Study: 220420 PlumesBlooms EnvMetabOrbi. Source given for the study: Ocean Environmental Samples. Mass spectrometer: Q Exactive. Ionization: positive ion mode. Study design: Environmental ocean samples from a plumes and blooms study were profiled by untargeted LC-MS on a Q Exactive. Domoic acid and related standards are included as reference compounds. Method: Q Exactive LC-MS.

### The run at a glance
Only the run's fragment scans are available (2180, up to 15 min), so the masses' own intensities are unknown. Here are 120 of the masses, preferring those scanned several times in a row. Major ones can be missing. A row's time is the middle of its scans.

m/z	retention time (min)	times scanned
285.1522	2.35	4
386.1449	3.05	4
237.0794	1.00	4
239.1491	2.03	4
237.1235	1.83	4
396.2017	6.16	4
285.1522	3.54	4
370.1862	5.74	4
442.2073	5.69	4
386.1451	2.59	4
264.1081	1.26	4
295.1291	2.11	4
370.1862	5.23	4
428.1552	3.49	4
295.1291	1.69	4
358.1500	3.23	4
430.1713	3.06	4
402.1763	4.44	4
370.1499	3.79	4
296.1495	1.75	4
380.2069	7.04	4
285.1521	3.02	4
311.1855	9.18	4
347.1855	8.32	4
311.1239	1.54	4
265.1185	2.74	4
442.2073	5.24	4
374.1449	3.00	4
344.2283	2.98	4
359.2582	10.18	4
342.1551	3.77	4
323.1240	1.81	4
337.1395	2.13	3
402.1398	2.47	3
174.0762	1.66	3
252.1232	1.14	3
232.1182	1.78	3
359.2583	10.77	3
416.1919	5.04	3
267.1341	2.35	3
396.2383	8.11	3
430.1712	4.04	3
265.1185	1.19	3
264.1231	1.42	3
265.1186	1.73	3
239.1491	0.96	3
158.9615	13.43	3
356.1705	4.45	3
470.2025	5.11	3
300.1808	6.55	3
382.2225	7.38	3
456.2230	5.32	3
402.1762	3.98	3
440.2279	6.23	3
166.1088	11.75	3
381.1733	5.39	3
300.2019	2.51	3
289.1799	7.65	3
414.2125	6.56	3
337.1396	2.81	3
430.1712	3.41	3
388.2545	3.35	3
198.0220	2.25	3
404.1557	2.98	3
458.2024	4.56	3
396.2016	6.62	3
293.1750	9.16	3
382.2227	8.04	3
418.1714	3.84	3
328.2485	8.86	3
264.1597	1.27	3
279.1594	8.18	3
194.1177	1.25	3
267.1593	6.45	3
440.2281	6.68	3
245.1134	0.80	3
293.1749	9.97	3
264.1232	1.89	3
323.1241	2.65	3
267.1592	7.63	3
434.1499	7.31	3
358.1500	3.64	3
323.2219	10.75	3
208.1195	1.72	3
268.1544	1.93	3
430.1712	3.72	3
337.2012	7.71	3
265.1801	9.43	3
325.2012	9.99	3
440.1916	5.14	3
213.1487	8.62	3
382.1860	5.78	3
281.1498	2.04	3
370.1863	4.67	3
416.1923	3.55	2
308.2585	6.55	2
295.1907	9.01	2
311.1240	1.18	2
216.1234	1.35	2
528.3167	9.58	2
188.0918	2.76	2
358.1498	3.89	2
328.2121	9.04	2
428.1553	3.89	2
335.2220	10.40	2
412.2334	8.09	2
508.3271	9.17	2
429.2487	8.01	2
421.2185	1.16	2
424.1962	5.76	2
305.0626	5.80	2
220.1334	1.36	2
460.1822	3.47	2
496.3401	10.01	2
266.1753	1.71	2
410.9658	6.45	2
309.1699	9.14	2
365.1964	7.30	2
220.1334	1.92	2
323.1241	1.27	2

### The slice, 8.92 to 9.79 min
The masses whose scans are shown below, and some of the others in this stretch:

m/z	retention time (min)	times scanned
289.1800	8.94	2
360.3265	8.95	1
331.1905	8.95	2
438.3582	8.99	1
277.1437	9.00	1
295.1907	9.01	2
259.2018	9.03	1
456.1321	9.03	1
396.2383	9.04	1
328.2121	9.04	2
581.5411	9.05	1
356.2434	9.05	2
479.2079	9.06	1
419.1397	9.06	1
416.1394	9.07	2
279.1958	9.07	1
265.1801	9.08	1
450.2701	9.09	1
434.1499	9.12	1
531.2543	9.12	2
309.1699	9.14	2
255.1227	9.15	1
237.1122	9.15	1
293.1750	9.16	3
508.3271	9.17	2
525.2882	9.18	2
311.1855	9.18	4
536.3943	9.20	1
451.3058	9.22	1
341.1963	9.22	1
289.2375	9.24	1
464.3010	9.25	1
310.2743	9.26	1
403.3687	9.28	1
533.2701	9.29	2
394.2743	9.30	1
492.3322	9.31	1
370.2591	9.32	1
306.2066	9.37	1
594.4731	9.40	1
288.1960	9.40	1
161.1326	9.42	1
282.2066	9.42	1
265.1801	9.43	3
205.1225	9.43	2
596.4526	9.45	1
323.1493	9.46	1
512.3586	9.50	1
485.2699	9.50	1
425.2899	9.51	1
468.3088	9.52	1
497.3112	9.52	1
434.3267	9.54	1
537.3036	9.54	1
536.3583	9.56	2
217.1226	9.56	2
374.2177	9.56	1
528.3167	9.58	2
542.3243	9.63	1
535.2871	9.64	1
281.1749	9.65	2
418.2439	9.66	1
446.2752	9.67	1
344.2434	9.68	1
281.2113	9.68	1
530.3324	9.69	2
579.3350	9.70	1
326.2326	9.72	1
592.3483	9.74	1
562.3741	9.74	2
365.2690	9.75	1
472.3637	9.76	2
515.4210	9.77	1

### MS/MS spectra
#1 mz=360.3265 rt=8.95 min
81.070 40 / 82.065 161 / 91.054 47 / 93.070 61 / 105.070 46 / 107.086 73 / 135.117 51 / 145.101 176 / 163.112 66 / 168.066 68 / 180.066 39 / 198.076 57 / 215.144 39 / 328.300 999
Best ion formula, uncertain: C24H42NO+.
Fragment ions: 82.065 = C5H8N+; 91.054 = C7H7+; 93.070 = C7H9+; 105.070 = C8H9+; 107.086 = C8H11+; 135.117 = C10H15+; 163.112 = C11H15O+ loss of C13H27N; 328.300 = C23H38N+ loss of CH4O

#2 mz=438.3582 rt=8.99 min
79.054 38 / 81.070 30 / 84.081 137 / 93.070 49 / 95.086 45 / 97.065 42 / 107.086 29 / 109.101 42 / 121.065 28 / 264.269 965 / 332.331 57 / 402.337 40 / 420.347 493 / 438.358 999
Composition C26H48NO4+; not identified further.
Fragment ions: 84.081 = C5H10N+; 93.070 = C7H9+; 95.086 = C7H11+; 97.065 = C6H9O+; 109.101 = C8H13+; 264.269 = C18H34N+ loss of C8H14O4; 332.331 = C23H42N+ loss of C3H6O4; 402.337 = C26H44NO2+ loss of 2 H2O; 420.347 = C26H46NO3+ loss of H2O; 438.358 = C26H48NO4+ precursor

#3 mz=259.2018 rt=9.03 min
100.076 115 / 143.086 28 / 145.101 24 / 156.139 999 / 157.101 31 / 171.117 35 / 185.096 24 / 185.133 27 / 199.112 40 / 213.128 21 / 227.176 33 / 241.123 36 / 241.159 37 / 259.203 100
C13H27N2O3+; most likely C13H26N2O3 as [M+H]+. No structure assigned.
Structure candidates for C13H26N2O3 [M+H]+, most likely first: 4-(dibutylcarbamoylamino)butanoic acid, CCCCN(CCCC)C(=O)NCCCC(=O)O, p=0.10; none of these, p=0.90
Fragment ions: 100.076 = C5H10NO+ loss of C8H17NO2; 156.139 = C9H18NO+ loss of C4H9NO2; 259.203 = C13H27N2O3+ precursor

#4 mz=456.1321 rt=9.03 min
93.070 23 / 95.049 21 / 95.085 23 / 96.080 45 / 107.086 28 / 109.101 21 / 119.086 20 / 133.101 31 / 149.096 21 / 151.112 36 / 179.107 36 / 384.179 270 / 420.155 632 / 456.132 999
C20H29Cl2NNaO5+; most likely C20H29Cl2NO5 as [M+Na]+. No structure assigned.
Fragment ions: 107.086 = C8H11+; 151.112 = C10H15O+; 179.107 = C11H15O2+; 420.155 = C20H28ClNNaO5+ loss of HCl; 456.132 = C20H29Cl2NNaO5+ precursor

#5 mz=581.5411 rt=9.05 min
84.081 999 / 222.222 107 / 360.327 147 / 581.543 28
Formula candidates: C39H69N2O+ 0.83. If right, neutral C39H68N2O, [M+H]+. If C39H69N2O+: fragment formulas: 360.327 C24H42NO+, 222.222 C15H28N+, 84.081 C5H10N+.

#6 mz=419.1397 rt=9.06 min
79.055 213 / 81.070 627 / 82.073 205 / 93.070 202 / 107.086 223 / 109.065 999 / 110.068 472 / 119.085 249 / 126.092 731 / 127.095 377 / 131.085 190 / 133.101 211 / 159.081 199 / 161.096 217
Low-mass fragments fit 131.085 C10H11+, 126.092 C7H12NO+, 119.085 C9H11+, 109.065 C7H9O+, 107.086 C8H11+, 93.070 C7H9+, 81.070 C6H9+, 79.055 C6H7+.

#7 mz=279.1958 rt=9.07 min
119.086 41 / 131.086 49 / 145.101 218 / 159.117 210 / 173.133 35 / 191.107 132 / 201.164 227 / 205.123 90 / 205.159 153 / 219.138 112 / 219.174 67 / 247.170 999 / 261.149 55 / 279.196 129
Level 3: related to the [M+H]+ ion of Methyl jasmonate, CCC=CCC1C(=O)CCC1CC(=O)OC, with +C4H6 (+54.0470 Da). That gives C17H26O3 ([M+H]+). The formula is firmer than the structure.
Fragment ions: 119.086 = C9H11+ loss of C8H16O3; 131.086 = C10H11+ loss of C7H16O3; 159.117 = C12H15+ loss of C5H12O3; 173.133 = C13H17+ loss of C4H10O3; 191.107 = C12H15O2+ loss of C5H12O; 201.164 = C15H21+ loss of C2H6O3; 205.123 = C13H17O2+ loss of C4H10O; 205.159 = C14H21O+ loss of C3H6O2; 219.138 = C14H19O2+ loss of C3H8O; 219.174 = C15H23O+ loss of C2H4O2; 247.170 = C16H23O2+ loss of CH4O; 279.196 = C17H27O3+ precursor

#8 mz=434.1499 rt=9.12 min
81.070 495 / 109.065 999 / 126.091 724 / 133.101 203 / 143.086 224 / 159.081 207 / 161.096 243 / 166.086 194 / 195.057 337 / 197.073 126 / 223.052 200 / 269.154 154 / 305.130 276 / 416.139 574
C20H30Cl2NO5+; most likely C20H29Cl2NO5 as [M+H]+. No structure assigned.
Fragment ions: 81.070 = C6H9+; 109.065 = C7H9O+; 126.091 = C7H12NO+; 143.086 = C11H11+; 159.081 = C11H11O+; 161.096 = C11H13O+; 166.086 = C9H12NO2+; 195.057 = C11H12ClO+; 197.073 = C11H14ClO+; 223.052 = C12H12ClO2+; 269.154 = C18H21O2+; 305.130 = C18H22ClO2+; 416.139 = C20H28Cl2NO4+ loss of H2O

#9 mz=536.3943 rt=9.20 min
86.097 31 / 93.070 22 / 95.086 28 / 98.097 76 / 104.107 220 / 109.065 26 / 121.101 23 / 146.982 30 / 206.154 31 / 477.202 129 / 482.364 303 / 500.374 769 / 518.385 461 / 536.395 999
C31H54NO6+; most likely C31H53NO6 as [M+H]+. No structure assigned.
Fragment ions: 86.097 = C5H12N+; 98.097 = C6H12N+; 104.107 = C5H14NO+; 206.154 = C13H20NO+; 482.364 = C31H48NO3+ loss of 3 H2O; 500.374 = C31H50NO4+ loss of 2 H2O; 518.385 = C31H52NO5+ loss of H2O; 536.395 = C31H54NO6+ precursor

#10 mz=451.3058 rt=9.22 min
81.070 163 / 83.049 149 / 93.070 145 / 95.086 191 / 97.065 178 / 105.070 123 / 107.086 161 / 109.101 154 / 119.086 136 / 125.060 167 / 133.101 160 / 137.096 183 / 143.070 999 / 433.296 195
Composition C26H43O6+; not identified further.
Fragment ions: 81.070 = C6H9+; 83.049 = C5H7O+; 93.070 = C7H9+; 95.086 = C7H11+; 97.065 = C6H9O+; 105.070 = C8H9+; 107.086 = C8H11+; 109.101 = C8H13+; 119.086 = C9H11+; 125.060 = C7H9O2+; 137.096 = C9H13O+; 143.070 = C7H11O3+; 433.296 = C26H41O5+ loss of H2O

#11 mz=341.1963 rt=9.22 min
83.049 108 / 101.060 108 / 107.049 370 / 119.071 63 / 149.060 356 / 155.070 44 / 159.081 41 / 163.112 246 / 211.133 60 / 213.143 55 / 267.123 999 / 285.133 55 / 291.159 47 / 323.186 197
Composition C18H29O6+; not identified further.
Fragment ions: 83.049 = C5H7O+; 101.060 = C5H9O2+; 107.049 = C7H7O+; 119.071 = C5H11O3+; 149.060 = C9H9O2+ loss of C9H20O4; 155.070 = C8H11O3+ loss of C10H18O3; 159.081 = C11H11O+; 163.112 = C11H15O+ loss of C7H14O5; 211.133 = C12H19O3+ loss of C6H10O3; 267.123 = C14H19O5+ loss of C4H10O; 285.133 = C14H21O6+ loss of C4H8; 291.159 = C17H23O4+; 323.186 = C18H27O5+ loss of H2O

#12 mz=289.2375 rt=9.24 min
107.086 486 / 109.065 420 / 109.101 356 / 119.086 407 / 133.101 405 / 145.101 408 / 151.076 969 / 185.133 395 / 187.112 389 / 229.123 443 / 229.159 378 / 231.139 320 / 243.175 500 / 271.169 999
Best ion formula, uncertain: C16H33O4+. Another ion of the same compound would help confirm this.

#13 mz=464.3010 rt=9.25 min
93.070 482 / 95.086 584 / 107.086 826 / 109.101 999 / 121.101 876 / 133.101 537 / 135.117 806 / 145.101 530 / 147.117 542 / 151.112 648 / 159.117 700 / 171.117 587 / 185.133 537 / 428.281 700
Composition C26H42NO6+; not identified further.
Fragment ions: 93.070 = C7H9+; 95.086 = C7H11+; 107.086 = C8H11+; 109.101 = C8H13+; 121.101 = C9H13+; 135.117 = C10H15+; 147.117 = C11H15+; 151.112 = C10H15O+; 159.117 = C12H15+; 171.117 = C13H15+; 185.133 = C14H17+; 428.281 = C26H38NO4+ loss of 2 H2O

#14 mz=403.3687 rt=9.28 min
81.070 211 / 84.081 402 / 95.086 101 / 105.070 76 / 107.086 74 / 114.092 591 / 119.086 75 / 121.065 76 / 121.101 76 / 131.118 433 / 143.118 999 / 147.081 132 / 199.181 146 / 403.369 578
C26H47N2O+; most likely C26H46N2O as [M+H]+. No structure assigned. Likely class: Prenol lipids.
Structure candidates for C26H46N2O [M+H]+, most likely first: CC(=O)NCCCCNCC=C(C)CCC=C(C)CCC=C(C)CCC=C(C)C (in silico), p=0.10; C=C1CCC2C(C)(C)CCCC2(C)C1CCC(C)=CCNCCCCNC(C)=O (in silico), p=0.03; none of these, p=0.87
Fragment ions: 81.070 = C6H9+; 84.081 = C5H10N+; 95.086 = C7H11+; 105.070 = C8H9+; 107.086 = C8H11+; 114.092 = C6H12NO+; 119.086 = C9H11+; 121.065 = C8H9O+; 121.101 = C9H13+; 131.118 = C6H15N2O+; 143.118 = C7H15N2O+; 147.081 = C10H11O+; 199.181 = C11H23N2O+; 403.369 = C26H47N2O+ precursor

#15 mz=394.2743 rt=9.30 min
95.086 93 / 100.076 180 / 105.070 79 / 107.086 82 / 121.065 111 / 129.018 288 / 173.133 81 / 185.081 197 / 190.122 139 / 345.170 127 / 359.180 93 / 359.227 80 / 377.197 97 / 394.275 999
Low-mass fragments fit 173.133 C13H17+, 129.018 C5H5O4+, 121.065 C8H9O+, 107.086 C8H11+, 105.070 C8H9+, 100.076 C5H10NO+, 95.086 C7H11+.

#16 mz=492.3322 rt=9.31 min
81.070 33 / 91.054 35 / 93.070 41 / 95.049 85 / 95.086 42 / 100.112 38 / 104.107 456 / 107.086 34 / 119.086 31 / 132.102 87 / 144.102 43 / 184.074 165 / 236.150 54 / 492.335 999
[M+H]+ of LDGTS 18:5, C28H45NO6 (rule-based lipid annotation).
Fragment ions: 81.070 = C6H9+; 91.054 = C7H7+; 93.070 = C7H9+; 95.049 = C6H7O+; 95.086 = C7H11+; 100.112 = C6H14N+; 107.086 = C8H11+; 119.086 = C9H11+; 132.102 = C6H14NO2+; 144.102 = C7H14NO2+; 236.150 = C10H22NO5+; 492.335 = C28H46NO6+ precursor

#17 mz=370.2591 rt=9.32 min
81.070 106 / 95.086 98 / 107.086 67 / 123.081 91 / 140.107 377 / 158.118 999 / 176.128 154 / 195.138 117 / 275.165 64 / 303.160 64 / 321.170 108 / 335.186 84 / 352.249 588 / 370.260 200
C20H36NO5+; most likely C20H35NO5 as [M+H]+. No structure assigned.
Fragment ions: 81.070 = C6H9+; 95.086 = C7H11+; 107.086 = C8H11+; 123.081 = C8H11O+; 140.107 = C8H14NO+; 158.118 = C8H16NO2+; 176.128 = C8H18NO3+ loss of C12H18O2; 195.138 = C12H19O2+ loss of C8H17NO3; 275.165 = C17H23O3+; 352.249 = C20H34NO4+ loss of H2O; 370.260 = C20H36NO5+ precursor

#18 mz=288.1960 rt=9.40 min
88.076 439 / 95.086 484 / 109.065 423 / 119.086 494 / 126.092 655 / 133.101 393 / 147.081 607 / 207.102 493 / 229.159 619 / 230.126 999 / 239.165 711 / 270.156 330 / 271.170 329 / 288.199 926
Mass differences fit NH3 to 271.170. Low-mass fragments fit 126.092 C7H12NO+, 119.086 C9H11+, 109.065 C7H9O+, 95.086 C7H11+, 88.076 C4H10NO+.

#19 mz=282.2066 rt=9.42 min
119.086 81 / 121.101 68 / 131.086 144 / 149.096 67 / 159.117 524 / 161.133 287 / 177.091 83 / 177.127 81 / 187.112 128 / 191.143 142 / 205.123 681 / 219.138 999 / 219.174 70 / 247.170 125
C16H28NO3+; most likely C16H24O3 as [M+NH4]+. No structure assigned.
Fragment ions: 119.086 = C9H11+ loss of C7H17NO3; 121.101 = C9H13+ loss of C7H15NO3; 131.086 = C10H11+; 149.096 = C10H13O+ loss of C6H15NO2; 161.133 = C12H17+ loss of C4H11NO3; 177.127 = C12H17O+ loss of C4H11NO2; 187.112 = C13H15O+; 191.143 = C13H19O+ loss of C3H9NO2; 205.123 = C13H17O2+; 219.138 = C14H19O2+; 219.174 = C15H23O+ loss of CH5NO2; 247.170 = C16H23O2+ loss of H2O + NH3

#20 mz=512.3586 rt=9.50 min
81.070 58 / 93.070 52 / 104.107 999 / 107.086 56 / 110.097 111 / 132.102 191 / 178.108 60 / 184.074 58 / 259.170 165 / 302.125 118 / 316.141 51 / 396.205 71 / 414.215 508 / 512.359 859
Tentatively LDGCC 18:3, CCC=CCC=CCC=CCCCCCCCC(=O)OCC(O)COC(OCC[N+](C)(C)C)C(=O)[O-] or a related isomer (C28H49NO7, [M+H]+). Likely class: Fatty Acyls.
Fragment ions: 81.070 = C6H9+; 93.070 = C7H9+; 104.107 = C5H14NO+; 107.086 = C8H11+; 110.097 = C7H12N+; 132.102 = C6H14NO2+; 178.108 = C7H16NO4+; 259.170 = C17H23O2+; 512.359 = C28H50NO7+ precursor

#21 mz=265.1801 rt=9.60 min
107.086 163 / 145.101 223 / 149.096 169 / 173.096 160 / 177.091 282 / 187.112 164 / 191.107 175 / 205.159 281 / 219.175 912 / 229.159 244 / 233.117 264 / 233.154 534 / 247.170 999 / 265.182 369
Comes out with scan 19, and together they fit one molecule, C16H24O3, as [M+NH4]+ there and [M+H]+ here. The ion is then C16H25O3+.
Fragment ions: 107.086 = C8H11+ loss of C8H14O3; 149.096 = C10H13O+ loss of C6H12O2; 177.091 = C11H13O2+ loss of C5H12O; 187.112 = C13H15O+; 191.107 = C12H15O2+ loss of C4H10O; 205.159 = C14H21O+ loss of C2H4O2; 219.175 = C15H23O+ loss of CH2O2; 229.159 = C16H21O+ loss of 2 H2O; 233.154 = C15H21O2+ loss of CH4O; 247.170 = C16H23O2+ loss of H2O; 265.182 = C16H25O3+ precursor

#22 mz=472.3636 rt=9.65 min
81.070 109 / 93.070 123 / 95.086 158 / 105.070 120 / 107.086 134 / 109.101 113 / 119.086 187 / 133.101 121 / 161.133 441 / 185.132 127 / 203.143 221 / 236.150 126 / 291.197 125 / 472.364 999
Best ion formula, uncertain: C26H50NO6+. This spectrum alone may not be enough to confirm it.
Fragment ions: 81.070 = C6H9+; 93.070 = C7H9+; 95.086 = C7H11+; 105.070 = C8H9+; 107.086 = C8H11+; 109.101 = C8H13+; 119.086 = C9H11+; 161.133 = C12H17+; 185.132 = C14H17+; 203.143 = C14H19O+; 236.150 = C10H22NO5+; 472.364 = C26H50NO6+ precursor

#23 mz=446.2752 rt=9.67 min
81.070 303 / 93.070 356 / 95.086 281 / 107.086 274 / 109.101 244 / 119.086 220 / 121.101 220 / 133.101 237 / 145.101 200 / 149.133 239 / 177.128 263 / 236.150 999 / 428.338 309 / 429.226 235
Composition C22H40NO8+; not identified further.
Fragment ions: 81.070 = C6H9+; 93.070 = C7H9+; 95.086 = C7H11+; 107.086 = C8H11+; 109.101 = C8H13+; 119.086 = C9H11+; 121.101 = C9H13+; 149.133 = C11H17+; 177.128 = C12H17O+; 236.150 = C10H22NO5+

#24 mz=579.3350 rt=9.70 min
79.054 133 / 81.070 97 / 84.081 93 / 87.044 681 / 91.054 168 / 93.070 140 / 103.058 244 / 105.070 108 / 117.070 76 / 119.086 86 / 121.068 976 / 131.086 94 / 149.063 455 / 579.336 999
Formula candidates: C32H51O7S+ 0.80. If right, neutral C32H50O7S, [M+H]+. If C32H51O7S+: fragments: 149.063 C6H13O2S+, 131.086 C10H11+, 121.068 C5H13OS+, 119.086 C9H11+, 117.070 C9H9+, 105.070 C8H9+, 103.058 C5H11S+, 93.070 C7H9+, 91.054 C7H7+, 87.044 C4H7O2+, 81.070 C6H9+, 79.054 C6H7+.

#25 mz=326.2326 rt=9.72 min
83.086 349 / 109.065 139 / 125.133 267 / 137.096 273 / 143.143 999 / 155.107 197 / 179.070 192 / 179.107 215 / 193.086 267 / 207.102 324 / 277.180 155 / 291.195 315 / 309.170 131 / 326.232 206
Best ion formula, uncertain: C18H32NO4+.
Fragment ions: 83.086 = C6H11+; 109.065 = C7H9O+; 125.133 = C9H17+; 137.096 = C9H13O+ loss of C9H19NO3; 143.143 = C9H19O+ loss of C9H13NO3; 155.107 = C9H15O2+ loss of C9H17NO2; 179.070 = C10H11O3+; 179.107 = C11H15O2+ loss of C7H17NO2; 277.180 = C17H25O3+; 291.195 = C18H27O3+ loss of H2O + NH3; 326.232 = C18H32NO4+ precursor

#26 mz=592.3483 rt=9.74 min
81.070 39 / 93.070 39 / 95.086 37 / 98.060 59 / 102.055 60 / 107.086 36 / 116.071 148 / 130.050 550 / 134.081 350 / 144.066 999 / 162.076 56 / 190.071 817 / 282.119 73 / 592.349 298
Precursor ion composition C32H50NO9+; no structure assigned.
Fragment ions: 98.060 = C5H8NO+; 102.055 = C4H8NO2+; 116.071 = C5H10NO2+; 130.050 = C5H8NO3+; 134.081 = C5H12NO3+; 144.066 = C6H10NO3+; 162.076 = C6H12NO4+; 190.071 = C7H12NO5+; 282.119 = C10H20NO8+; 592.349 = C32H50NO9+ precursor

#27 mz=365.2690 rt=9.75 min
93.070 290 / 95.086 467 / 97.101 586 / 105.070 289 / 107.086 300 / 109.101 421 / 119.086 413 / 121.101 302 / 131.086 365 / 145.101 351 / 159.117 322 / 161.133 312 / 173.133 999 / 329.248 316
C22H37O4+; most likely C22H36O4 as [M+H]+. No structure assigned.
Fragment ions: 93.070 = C7H9+; 95.086 = C7H11+; 97.101 = C7H13+; 105.070 = C8H9+; 107.086 = C8H11+; 109.101 = C8H13+; 119.086 = C9H11+; 121.101 = C9H13+; 131.086 = C10H11+; 159.117 = C12H15+; 161.133 = C12H17+; 173.133 = C13H17+ loss of C9H20O4; 329.248 = C22H33O2+ loss of 2 H2O

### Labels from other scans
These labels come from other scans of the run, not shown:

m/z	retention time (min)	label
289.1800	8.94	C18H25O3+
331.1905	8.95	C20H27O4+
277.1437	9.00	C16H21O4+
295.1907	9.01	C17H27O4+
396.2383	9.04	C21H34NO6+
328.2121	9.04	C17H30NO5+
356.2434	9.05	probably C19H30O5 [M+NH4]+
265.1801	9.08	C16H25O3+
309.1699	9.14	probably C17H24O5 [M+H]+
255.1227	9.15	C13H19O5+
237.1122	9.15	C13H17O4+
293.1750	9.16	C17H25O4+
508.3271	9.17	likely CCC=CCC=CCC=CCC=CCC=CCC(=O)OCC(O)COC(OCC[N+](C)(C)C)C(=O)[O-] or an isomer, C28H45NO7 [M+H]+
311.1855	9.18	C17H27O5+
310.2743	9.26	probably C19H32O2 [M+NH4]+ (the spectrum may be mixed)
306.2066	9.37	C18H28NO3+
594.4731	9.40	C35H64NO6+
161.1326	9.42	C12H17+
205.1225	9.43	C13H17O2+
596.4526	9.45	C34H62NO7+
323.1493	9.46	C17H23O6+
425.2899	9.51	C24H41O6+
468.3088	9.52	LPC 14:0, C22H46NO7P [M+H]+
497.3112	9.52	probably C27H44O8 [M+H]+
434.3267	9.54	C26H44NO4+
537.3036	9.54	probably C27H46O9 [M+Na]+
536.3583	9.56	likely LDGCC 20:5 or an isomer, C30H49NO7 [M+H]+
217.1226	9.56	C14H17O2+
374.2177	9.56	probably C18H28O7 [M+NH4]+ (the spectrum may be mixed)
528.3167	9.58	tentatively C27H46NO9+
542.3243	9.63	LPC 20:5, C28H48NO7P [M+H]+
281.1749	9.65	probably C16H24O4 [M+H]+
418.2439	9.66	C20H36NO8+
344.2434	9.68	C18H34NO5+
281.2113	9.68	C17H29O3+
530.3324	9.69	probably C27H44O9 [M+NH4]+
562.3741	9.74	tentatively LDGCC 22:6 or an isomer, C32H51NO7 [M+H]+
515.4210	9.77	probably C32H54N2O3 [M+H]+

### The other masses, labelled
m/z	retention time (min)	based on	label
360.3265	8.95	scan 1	tentatively C24H42NO+
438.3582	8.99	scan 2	C26H48NO4+
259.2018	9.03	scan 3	probably C13H26N2O3 [M+H]+
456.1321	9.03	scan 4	probably C20H29Cl2NO5 [M+Na]+
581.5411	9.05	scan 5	unknown
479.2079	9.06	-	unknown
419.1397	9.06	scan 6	unknown
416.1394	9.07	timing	probably [M+H-H2O]+ of the molecule that gives 434.1499 (C20H29Cl2NO5)
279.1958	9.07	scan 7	probably C17H26O3 [M+H]+
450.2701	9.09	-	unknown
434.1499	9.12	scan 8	probably C20H29Cl2NO5 [M+H]+
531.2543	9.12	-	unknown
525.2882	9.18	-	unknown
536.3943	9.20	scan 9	probably C31H53NO6 [M+H]+
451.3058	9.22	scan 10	C26H43O6+
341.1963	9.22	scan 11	C18H29O6+
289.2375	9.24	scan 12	tentatively C16H33O4+
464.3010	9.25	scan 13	C26H42NO6+
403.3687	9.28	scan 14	probably C26H46N2O [M+H]+
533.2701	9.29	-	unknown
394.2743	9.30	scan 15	unknown
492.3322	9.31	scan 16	LDGTS 18:5, C28H45NO6 [M+H]+
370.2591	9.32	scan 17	probably C20H35NO5 [M+H]+
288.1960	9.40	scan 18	unknown
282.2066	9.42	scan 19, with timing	probably [M+NH4]+ of the molecule that gives 265.1801 (C16H24O3)
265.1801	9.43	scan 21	probably C16H24O3 [M+H]+
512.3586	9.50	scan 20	tentatively LDGCC 18:3 or an isomer, C28H49NO7 [M+H]+
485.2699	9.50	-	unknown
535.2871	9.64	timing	probably [M+Na]+ of the molecule that gives 530.3324 (C27H44O9)
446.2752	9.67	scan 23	C22H40NO8+
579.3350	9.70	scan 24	unknown
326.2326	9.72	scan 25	tentatively C18H32NO4+
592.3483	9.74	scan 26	C32H50NO9+
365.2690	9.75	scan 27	probably C22H36O4 [M+H]+
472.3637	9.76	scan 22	tentatively C26H50NO6+

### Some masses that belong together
- At 9.12 min, 2 masses probably come from one molecule, C20H29Cl2NO5: 434.1499 [M+H]+ and 416.1394 [M+H-H2O]+.
- At 9.43 min, 2 masses probably come from one molecule, C16H24O3: 265.1801 [M+H]+ and 282.2066 [M+NH4]+.
- At 9.69 min, 2 masses probably come from one molecule, C27H44O9: 530.3324 [M+NH4]+ and 535.2871 [M+Na]+.